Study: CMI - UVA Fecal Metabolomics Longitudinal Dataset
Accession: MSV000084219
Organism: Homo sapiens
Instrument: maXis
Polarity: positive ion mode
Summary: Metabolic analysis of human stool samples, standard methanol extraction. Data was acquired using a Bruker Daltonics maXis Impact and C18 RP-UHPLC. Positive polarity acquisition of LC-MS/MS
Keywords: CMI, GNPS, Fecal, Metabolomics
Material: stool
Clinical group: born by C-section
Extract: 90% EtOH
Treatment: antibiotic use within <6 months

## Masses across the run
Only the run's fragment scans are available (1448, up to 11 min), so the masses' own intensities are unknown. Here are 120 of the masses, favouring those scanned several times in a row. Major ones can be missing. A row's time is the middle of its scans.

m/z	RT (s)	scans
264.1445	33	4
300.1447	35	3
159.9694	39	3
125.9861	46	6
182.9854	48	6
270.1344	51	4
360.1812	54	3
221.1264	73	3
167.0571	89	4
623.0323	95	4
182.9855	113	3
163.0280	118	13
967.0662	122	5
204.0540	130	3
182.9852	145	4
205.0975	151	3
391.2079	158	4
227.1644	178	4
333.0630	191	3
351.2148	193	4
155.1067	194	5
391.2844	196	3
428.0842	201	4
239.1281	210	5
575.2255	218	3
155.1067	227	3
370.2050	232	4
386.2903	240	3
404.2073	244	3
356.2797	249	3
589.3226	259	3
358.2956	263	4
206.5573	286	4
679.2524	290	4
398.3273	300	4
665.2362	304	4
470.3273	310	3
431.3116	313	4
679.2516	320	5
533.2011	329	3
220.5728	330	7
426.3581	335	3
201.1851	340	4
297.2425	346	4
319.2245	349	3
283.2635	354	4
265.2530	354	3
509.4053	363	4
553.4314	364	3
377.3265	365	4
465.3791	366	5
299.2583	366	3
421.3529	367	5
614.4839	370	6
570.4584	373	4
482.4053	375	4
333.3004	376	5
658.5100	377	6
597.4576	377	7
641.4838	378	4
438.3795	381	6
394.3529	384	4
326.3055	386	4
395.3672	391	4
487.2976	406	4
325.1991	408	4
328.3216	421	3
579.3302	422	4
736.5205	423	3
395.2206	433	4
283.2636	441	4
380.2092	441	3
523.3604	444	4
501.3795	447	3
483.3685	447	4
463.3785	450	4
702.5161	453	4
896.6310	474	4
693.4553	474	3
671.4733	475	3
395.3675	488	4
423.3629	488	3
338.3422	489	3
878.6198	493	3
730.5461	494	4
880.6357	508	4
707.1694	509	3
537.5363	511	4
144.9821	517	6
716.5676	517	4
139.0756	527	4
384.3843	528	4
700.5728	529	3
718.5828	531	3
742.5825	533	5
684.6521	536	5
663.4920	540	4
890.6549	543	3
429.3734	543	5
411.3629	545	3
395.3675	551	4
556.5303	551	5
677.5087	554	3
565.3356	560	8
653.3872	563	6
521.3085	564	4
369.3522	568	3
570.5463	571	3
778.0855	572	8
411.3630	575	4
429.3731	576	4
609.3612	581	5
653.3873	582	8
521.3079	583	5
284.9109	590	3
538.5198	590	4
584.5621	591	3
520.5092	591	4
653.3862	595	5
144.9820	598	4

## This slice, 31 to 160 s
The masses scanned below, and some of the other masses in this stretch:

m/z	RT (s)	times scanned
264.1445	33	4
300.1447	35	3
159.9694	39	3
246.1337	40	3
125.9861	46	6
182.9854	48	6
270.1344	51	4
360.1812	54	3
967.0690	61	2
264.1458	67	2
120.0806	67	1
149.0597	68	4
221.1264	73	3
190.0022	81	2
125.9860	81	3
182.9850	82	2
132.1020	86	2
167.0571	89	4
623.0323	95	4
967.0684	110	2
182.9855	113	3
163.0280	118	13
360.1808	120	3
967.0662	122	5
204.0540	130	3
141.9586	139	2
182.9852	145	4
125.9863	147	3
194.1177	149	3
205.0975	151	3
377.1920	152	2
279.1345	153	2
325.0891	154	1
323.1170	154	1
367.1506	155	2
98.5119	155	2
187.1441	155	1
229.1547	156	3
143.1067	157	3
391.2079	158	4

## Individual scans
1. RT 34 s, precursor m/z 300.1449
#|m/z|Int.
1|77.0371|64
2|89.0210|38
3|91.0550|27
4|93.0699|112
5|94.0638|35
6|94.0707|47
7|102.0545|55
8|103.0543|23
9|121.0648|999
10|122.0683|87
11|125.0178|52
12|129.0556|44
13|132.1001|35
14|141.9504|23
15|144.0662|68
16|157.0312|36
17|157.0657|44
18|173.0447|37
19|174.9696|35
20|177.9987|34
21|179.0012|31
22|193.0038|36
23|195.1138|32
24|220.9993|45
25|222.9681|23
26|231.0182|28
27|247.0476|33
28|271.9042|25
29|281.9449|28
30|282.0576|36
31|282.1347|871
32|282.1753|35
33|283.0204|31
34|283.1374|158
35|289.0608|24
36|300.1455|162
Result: Likely formula C14H21NO6 ([M+H]+, ion C14H22NO6+).
Peaks: 93.0699 C7H9+; 102.0545 C4H8NO2+; 121.0648 C8H9O+; 129.0556 C6H9O3+; 144.0662 C6H10NO3+; 157.0657 C11H9O+; 282.1347 C14H20NO5+; 300.1455 C14H22NO6+ (precursor)
Chance of each structure for C14H21NO6 [M+H]+: 0.06 Oc1ccc(CCNCC2(O)OCC(O)C(O)C2O)cc1 (in silico); 0.05 OCC1OC(O)(CNCCc2ccc(O)cc2)C(O)C1O (in silico); 0.89 something else

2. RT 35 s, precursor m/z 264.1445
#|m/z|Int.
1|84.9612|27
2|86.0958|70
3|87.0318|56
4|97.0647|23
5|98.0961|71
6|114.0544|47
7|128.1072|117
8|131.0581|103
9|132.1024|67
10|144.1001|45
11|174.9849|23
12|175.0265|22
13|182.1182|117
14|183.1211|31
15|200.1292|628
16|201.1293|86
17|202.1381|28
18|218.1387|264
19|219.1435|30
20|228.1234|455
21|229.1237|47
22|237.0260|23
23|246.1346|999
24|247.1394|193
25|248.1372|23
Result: Likely formula C11H21NO6 ([M+H]+, ion C11H22NO6+). Likely class: Carboxylic acids and derivatives.
Peaks: 86.0958 C5H12N+; 98.0961 C6H12N+; 114.0544 C5H8NO2+; 128.1072 C7H14NO+; 132.1024 C6H14NO2+; 182.1182 C10H16NO2+; 200.1292 C10H18NO3+; 218.1387 C10H20NO4+; 228.1234 C11H18NO4+; 246.1346 C11H20NO5+
Chance of each structure for C11H21NO6 [M+H]+: 0.19 CC(C)CC(NCC(=O)C(O)C(O)CO)C(=O)O; 0.06 CC(C)CC(NCC1(O)OCC(O)C1O)C(=O)O (in silico); 0.75 something else

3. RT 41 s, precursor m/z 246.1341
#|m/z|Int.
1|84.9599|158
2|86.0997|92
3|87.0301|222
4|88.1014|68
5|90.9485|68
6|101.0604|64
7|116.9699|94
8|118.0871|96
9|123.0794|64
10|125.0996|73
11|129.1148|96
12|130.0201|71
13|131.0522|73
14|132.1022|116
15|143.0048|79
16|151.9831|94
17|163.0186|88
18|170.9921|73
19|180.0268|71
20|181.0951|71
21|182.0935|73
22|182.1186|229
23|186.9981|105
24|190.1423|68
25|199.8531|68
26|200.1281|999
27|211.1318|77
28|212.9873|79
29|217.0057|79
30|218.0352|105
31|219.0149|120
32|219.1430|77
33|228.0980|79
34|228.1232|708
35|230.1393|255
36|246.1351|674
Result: Composition C11H20NO5+; not identified further. Likely class: Carboxylic acids and derivatives.
Peaks: 101.0604 C5H9O2+; 118.0871 C5H12NO2+; 132.1022 C6H14NO2+; 182.1186 C10H16NO2+; 200.1281 C10H18NO3+; 228.1232 C11H18NO4+; 246.1351 C11H20NO5+ (precursor)

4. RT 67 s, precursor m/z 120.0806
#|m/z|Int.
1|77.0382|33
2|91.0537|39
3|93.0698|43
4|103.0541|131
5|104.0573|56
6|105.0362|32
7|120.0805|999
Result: Composition C8H10N+; not identified further.
Peaks: 77.0382 C6H5+; 91.0537 C7H7+; 93.0698 C7H9+; 103.0541 C8H7+; 120.0805 C8H10N+ (precursor)

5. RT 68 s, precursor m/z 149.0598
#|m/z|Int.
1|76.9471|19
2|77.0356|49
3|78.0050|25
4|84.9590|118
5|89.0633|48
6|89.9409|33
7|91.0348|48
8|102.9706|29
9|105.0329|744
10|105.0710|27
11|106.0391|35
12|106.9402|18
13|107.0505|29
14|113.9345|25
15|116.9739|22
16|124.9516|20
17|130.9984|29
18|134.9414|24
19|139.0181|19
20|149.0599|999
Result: Likely formula C9H8O2 ([M+H]+, ion C9H9O2+).
Peaks: 105.0329 C7H5O+; 149.0599 C9H9O2+ (precursor)
Chance of each structure for C9H8O2 [M+H]+: 0.18 Cinnamic acid, O=C(O)C=Cc1ccccc1; 0.13 Vinyl benzoate, C=COC(=O)c1ccccc1; 0.69 something else

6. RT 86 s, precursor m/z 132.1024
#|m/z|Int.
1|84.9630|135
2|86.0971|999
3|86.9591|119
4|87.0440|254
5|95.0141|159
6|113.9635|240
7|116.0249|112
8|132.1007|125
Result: Likely formula C6H13NO2 ([M+H]+, ion C6H14NO2+). Likely class: Carboxylic acids and derivatives.
Peaks: 86.0971 C5H12N+; 87.0440 C4H7O2+; 132.1007 C6H14NO2+ (precursor)
Chance of each structure for C6H13NO2 [M+H]+: 0.21 Leucine, CC(C)CC(N)C(=O)O; 0.05 Isoleucine, CCC(C)C(N)C(=O)O; 0.74 something else

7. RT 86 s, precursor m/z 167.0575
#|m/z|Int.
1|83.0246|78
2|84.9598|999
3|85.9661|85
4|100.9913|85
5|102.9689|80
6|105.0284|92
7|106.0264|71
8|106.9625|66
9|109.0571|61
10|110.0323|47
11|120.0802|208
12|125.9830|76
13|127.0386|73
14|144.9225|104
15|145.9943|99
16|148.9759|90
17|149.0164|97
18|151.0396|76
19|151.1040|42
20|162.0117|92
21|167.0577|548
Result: Low-mass fragments fit 83.0246 C3H3N2O+.

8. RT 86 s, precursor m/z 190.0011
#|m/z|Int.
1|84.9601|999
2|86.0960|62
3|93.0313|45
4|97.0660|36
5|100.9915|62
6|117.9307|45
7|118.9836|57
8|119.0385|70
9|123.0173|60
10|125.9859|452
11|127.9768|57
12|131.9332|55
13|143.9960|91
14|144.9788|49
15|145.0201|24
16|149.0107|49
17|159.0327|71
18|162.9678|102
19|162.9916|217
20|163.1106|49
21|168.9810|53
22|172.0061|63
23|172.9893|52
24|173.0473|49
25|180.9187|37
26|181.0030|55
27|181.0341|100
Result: Precursor loses CH2O2 + H2O to 125.9859.

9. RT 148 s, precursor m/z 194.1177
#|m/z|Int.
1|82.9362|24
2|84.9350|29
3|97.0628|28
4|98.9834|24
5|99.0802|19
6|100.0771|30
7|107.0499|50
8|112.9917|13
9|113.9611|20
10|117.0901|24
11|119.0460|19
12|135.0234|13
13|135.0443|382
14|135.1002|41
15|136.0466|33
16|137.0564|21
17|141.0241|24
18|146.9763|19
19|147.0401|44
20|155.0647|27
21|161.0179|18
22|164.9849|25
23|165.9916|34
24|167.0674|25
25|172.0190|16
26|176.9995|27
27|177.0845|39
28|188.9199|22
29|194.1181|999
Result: Composition C11H16NO2+; not identified further.
Peaks: 99.0802 C6H11O+; 107.0499 C7H7O+; 117.0901 C6H13O2+; 135.0443 C8H7O2+; 194.1181 C11H16NO2+ (precursor)

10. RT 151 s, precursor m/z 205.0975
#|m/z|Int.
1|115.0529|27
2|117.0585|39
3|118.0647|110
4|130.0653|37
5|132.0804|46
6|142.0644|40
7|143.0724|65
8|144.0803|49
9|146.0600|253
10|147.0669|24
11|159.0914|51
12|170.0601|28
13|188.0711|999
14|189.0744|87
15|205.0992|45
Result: C11H12N2O2, seen as [M+H]+. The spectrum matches Tryptophan, NC(Cc1c[nH]c2ccccc12)C(=O)O (MSI level 2). The isomer O=C(O)CNCc1c[nH]c2ccccc12 fits about as well. Belongs to Indoles and derivatives.
Peaks: 118.0647 C8H8N+; 130.0653 C9H8N+; 132.0804 C9H10N+; 142.0644 C10H8N+; 144.0803 C10H10N+; 146.0600 C9H8NO+; 159.0914 C10H11N2+; 170.0601 C11H8NO+; 188.0711 C11H10NO2+; 205.0992 C11H13N2O2+ (precursor)

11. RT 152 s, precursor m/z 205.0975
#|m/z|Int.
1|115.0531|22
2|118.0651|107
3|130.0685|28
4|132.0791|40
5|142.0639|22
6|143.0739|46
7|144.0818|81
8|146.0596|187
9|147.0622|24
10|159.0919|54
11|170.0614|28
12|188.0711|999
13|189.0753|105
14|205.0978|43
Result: [M+H]+ of Tryptophan (C11H12N2O2); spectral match. NC(Cc1c[nH]c2ccccc12)C(=O)O The isomer O=C(O)CNCc1c[nH]c2ccccc12 fits about as well. Belongs to Indoles and derivatives.
Peaks: 118.0651 C8H8N+; 144.0818 C10H10N+; 146.0596 C9H8NO+; 159.0919 C10H11N2+; 188.0711 C11H10NO2+; 205.0978 C11H13N2O2+ (precursor)

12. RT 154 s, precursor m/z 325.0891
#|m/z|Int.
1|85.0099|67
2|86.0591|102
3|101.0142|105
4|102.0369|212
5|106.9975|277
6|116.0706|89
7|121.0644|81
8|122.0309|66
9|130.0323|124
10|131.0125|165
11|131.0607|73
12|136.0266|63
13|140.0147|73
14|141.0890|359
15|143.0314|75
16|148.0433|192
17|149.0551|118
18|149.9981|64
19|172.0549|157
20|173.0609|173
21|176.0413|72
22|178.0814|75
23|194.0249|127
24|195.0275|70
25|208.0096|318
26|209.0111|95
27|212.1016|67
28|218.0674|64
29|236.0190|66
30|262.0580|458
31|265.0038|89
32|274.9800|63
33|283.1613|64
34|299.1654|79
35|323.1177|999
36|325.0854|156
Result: Ion formula probably C11H21N2O5S2+. A better scan would help confirm this.

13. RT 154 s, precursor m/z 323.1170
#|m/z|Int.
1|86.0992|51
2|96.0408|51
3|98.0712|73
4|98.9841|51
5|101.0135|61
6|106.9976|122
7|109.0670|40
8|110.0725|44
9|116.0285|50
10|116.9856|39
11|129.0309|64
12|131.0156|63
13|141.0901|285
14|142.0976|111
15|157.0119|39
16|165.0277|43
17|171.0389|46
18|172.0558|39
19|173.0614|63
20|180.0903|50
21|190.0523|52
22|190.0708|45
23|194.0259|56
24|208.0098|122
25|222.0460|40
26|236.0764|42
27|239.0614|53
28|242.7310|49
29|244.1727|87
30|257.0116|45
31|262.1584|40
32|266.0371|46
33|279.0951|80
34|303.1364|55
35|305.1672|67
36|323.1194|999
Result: Low-mass fragments fit 142.0976 C6H12N3O+, 98.0712 C4H8N3+.

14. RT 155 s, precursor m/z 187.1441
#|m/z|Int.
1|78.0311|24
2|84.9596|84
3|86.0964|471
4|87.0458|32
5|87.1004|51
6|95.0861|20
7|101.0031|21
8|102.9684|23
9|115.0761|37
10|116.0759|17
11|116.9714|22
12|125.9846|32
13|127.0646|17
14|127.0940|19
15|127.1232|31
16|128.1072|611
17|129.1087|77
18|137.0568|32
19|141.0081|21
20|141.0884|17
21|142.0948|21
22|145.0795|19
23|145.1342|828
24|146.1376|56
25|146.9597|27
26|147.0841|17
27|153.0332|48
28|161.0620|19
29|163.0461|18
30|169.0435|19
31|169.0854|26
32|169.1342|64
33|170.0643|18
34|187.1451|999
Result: Best structure, with high confidence: N-(5-acetamidopentyl)acetamide, CC(=O)NCCCCCNC(C)=O (C9H18N2O2, [M+H]+). Likely class: Carboxylic acids and derivatives.
Peaks: 86.0964 C5H12N+; 115.0761 C6H11O2+; 128.1072 C7H14NO+ (piece *CCCCCNC(C)=O); 145.1342 C7H17N2O+; 169.1342 C9H17N2O+; 187.1451 C9H19N2O2+ (precursor)
Chance of each structure for C9H18N2O2 [M+H]+: 0.95 N-(5-acetamidopentyl)acetamide, CC(=O)NCCCCCNC(C)=O; 0.05 something else

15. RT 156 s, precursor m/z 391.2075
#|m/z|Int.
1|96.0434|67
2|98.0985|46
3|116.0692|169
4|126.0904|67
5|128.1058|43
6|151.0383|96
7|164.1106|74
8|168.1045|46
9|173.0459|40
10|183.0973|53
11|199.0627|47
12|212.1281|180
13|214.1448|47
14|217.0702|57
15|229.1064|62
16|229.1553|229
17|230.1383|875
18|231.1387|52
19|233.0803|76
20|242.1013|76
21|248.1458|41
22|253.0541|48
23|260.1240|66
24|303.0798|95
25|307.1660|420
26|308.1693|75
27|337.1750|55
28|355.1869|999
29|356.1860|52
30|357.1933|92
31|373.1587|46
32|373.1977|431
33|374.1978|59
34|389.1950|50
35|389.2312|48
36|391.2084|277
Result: Likely formula C17H30N2O8 ([M+H]+, ion C17H31N2O8+). Likely class: Carboxylic acids and derivatives.
Peaks: 151.0383 C8H7O3+; 183.0973 C5H15N2O5+; 212.1281 C11H18NO3+; 214.1448 C11H20NO3+; 217.0702 C9H13O6+; 229.1064 C11H17O5+; 229.1553 C11H21N2O3+; 230.1383 C11H20NO4+; 307.1660 C16H23N2O4+; 337.1750 C17H25N2O5+; 355.1869 C17H27N2O6+; 373.1977 C17H29N2O7+; 391.2084 C17H31N2O8+ (precursor)
Chance of each structure for C17H30N2O8 [M+H]+: 0.15 CC(C)CC(NCC(=O)C(O)C(O)C(O)CO)C(=O)N1CCCC1C(=O)O (in silico); 0.85 something else

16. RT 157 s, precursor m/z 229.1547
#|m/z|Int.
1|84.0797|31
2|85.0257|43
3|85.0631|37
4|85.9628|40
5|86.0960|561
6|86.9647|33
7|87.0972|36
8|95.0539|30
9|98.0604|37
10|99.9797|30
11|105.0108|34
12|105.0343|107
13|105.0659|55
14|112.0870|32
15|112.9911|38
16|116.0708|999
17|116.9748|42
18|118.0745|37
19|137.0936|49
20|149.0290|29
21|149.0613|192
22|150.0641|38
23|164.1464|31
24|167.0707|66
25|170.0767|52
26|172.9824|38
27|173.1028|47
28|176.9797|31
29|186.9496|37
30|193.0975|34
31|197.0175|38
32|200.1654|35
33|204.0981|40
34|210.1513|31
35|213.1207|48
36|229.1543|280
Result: Likely formula C11H20N2O3 ([M+H]+, ion C11H21N2O3+). Likely class: Carboxylic acids and derivatives.
Peaks: 86.0960 C5H12N+; 105.0343 C7H5O+; 105.0659 C3H9N2O2+; 116.0708 C5H10NO2+; 229.1543 C11H21N2O3+ (precursor)

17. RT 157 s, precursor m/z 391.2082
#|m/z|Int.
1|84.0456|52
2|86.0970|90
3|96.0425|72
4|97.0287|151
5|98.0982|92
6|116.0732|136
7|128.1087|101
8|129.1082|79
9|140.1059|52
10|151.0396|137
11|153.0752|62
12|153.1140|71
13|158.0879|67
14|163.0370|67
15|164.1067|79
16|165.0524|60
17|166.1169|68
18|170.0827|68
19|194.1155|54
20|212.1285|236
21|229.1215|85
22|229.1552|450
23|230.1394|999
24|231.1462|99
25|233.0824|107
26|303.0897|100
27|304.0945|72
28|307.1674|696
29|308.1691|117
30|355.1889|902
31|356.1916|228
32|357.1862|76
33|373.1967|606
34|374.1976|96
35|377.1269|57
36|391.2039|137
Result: Likely formula C17H30N2O8 ([M+H]+, ion C17H31N2O8+). Likely class: Carboxylic acids and derivatives.
Peaks: 86.0970 C5H12N+; 97.0287 C5H5O2+; 151.0396 C8H7O3+; 153.0752 C5H13O5+; 164.1067 C10H14NO+; 212.1285 C11H18NO3+; 229.1215 C15H17O2+; 229.1552 C11H21N2O3+; 230.1394 C11H20NO4+; 373.1967 C17H29N2O7+; 391.2039 C17H31N2O8+ (precursor)

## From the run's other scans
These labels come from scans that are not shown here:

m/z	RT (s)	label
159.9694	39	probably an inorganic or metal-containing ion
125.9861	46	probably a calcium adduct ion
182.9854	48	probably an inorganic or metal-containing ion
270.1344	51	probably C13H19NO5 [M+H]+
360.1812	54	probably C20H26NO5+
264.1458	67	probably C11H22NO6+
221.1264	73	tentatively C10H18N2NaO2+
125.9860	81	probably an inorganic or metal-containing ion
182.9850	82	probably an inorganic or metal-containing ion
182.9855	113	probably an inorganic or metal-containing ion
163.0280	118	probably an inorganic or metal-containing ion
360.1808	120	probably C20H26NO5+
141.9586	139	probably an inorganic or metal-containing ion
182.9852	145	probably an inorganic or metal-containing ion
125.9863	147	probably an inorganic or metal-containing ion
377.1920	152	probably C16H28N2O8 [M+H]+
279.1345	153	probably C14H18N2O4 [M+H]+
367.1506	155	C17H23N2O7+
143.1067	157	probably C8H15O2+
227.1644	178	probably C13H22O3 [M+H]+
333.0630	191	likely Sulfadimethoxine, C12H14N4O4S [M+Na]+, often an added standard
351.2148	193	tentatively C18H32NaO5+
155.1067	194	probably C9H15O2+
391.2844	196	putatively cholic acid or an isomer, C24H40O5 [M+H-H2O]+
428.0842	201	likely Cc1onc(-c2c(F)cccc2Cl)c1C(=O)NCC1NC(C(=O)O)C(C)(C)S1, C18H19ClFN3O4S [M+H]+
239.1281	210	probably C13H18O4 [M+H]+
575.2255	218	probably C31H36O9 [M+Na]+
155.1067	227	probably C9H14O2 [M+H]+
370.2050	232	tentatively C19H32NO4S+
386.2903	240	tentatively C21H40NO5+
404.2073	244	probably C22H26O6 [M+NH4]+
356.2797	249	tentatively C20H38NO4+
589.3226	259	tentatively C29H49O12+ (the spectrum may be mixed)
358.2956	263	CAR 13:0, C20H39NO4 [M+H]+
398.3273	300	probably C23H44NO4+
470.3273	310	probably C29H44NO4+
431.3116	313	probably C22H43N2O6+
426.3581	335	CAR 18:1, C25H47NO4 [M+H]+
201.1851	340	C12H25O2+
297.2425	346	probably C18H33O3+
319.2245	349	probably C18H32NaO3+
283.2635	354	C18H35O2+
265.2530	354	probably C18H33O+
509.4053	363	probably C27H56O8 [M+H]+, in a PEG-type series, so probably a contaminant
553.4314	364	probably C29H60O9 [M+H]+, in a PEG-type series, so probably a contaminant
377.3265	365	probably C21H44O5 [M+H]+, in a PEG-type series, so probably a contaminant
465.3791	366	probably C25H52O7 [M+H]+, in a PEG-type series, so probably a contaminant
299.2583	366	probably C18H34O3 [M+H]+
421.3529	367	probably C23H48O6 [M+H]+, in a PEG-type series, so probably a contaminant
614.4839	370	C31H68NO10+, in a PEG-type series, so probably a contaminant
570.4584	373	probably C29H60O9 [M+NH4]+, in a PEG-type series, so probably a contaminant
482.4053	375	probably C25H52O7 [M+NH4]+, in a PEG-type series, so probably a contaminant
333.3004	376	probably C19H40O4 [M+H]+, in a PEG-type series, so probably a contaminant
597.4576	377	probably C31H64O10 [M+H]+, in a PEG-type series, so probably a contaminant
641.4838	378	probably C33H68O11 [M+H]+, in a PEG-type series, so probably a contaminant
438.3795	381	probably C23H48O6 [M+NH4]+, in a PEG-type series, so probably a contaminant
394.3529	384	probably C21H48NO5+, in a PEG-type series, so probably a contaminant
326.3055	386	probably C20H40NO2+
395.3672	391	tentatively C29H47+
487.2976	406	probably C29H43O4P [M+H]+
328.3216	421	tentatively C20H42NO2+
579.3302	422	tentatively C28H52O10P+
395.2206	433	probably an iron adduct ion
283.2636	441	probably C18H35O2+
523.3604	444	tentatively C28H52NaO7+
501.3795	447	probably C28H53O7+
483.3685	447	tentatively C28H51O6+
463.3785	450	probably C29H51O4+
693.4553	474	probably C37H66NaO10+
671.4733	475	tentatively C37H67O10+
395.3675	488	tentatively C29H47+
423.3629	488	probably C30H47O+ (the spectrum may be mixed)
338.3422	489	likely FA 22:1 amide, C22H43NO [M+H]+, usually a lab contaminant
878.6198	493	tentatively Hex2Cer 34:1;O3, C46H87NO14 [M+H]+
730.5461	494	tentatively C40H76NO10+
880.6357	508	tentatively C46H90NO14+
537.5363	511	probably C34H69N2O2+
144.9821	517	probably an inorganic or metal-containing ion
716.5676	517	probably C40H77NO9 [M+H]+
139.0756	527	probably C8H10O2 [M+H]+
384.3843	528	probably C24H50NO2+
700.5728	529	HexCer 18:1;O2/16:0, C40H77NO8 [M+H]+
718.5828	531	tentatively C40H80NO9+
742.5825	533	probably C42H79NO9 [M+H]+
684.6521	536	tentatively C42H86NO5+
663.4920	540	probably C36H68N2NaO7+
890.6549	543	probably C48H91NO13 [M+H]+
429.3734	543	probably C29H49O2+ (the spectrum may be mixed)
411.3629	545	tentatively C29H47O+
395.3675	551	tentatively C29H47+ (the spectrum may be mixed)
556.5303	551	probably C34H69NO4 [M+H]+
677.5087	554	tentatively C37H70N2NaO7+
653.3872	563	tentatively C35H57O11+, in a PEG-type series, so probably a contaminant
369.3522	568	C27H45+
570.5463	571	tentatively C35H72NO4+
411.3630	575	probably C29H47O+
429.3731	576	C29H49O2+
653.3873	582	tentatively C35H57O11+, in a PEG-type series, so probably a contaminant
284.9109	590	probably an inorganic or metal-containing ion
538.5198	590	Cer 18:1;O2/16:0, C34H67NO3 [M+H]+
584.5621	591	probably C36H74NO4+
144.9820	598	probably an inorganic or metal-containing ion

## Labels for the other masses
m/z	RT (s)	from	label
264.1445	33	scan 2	probably C11H21NO6 [M+H]+
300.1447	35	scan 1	probably C14H21NO6 [M+H]+
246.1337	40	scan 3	C11H20NO5+
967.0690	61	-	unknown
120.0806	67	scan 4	C8H10N+
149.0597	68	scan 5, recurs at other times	probably C9H8O2 [M+H]+ (perhaps background, or a peak's tail)
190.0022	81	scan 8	unknown
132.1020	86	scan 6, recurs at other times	probably C6H13NO2 [M+H]+ (perhaps background, or a peak's tail)
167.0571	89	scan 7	unknown
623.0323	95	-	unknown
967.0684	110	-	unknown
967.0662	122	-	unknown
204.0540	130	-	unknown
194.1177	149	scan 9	C11H16NO2+
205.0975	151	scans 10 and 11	putatively Tryptophan or an isomer, C11H12N2O2 [M+H]+
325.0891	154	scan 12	tentatively C11H21N2O5S2+
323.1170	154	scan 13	unknown
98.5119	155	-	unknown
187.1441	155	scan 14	N-(5-acetamidopentyl)acetamide, C9H18N2O2 [M+H]+
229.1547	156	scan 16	probably C11H20N2O3 [M+H]+
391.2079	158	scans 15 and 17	probably C17H30N2O8 [M+H]+
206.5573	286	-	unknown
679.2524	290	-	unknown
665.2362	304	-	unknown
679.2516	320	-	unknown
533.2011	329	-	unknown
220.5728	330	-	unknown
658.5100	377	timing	probably [M+NH4]+ of the molecule that gives 641.4838 (C33H68O11), in a PEG-type series, so probably a contaminant
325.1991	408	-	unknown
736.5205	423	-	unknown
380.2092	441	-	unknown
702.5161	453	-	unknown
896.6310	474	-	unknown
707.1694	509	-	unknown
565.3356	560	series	probably a PEG-type polymer or detergent, one of a series with steps of C2H4O
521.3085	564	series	probably a PEG-type polymer or detergent, one of a series with steps of C2H4O
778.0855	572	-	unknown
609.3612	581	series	probably a PEG-type polymer or detergent, one of a series with steps of C2H4O
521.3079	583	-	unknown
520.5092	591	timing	probably [M+H-H2O]+ of the molecule that gives 538.5198 (Cer 18:1;O2/16:0)
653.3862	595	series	probably a PEG-type polymer or detergent, one of a series with steps of C2H4O

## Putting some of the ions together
- At 378 s, 2 masses probably come from one molecule, C33H68O11, in a PEG-type series, so probably a contaminant: 641.4838 [M+H]+ and 658.5100 [M+NH4]+.
- At 590 s, 2 masses probably come from one molecule, Cer 18:1;O2/16:0 (C34H67NO3): 538.5198 [M+H]+ and 520.5092 [M+H-H2O]+.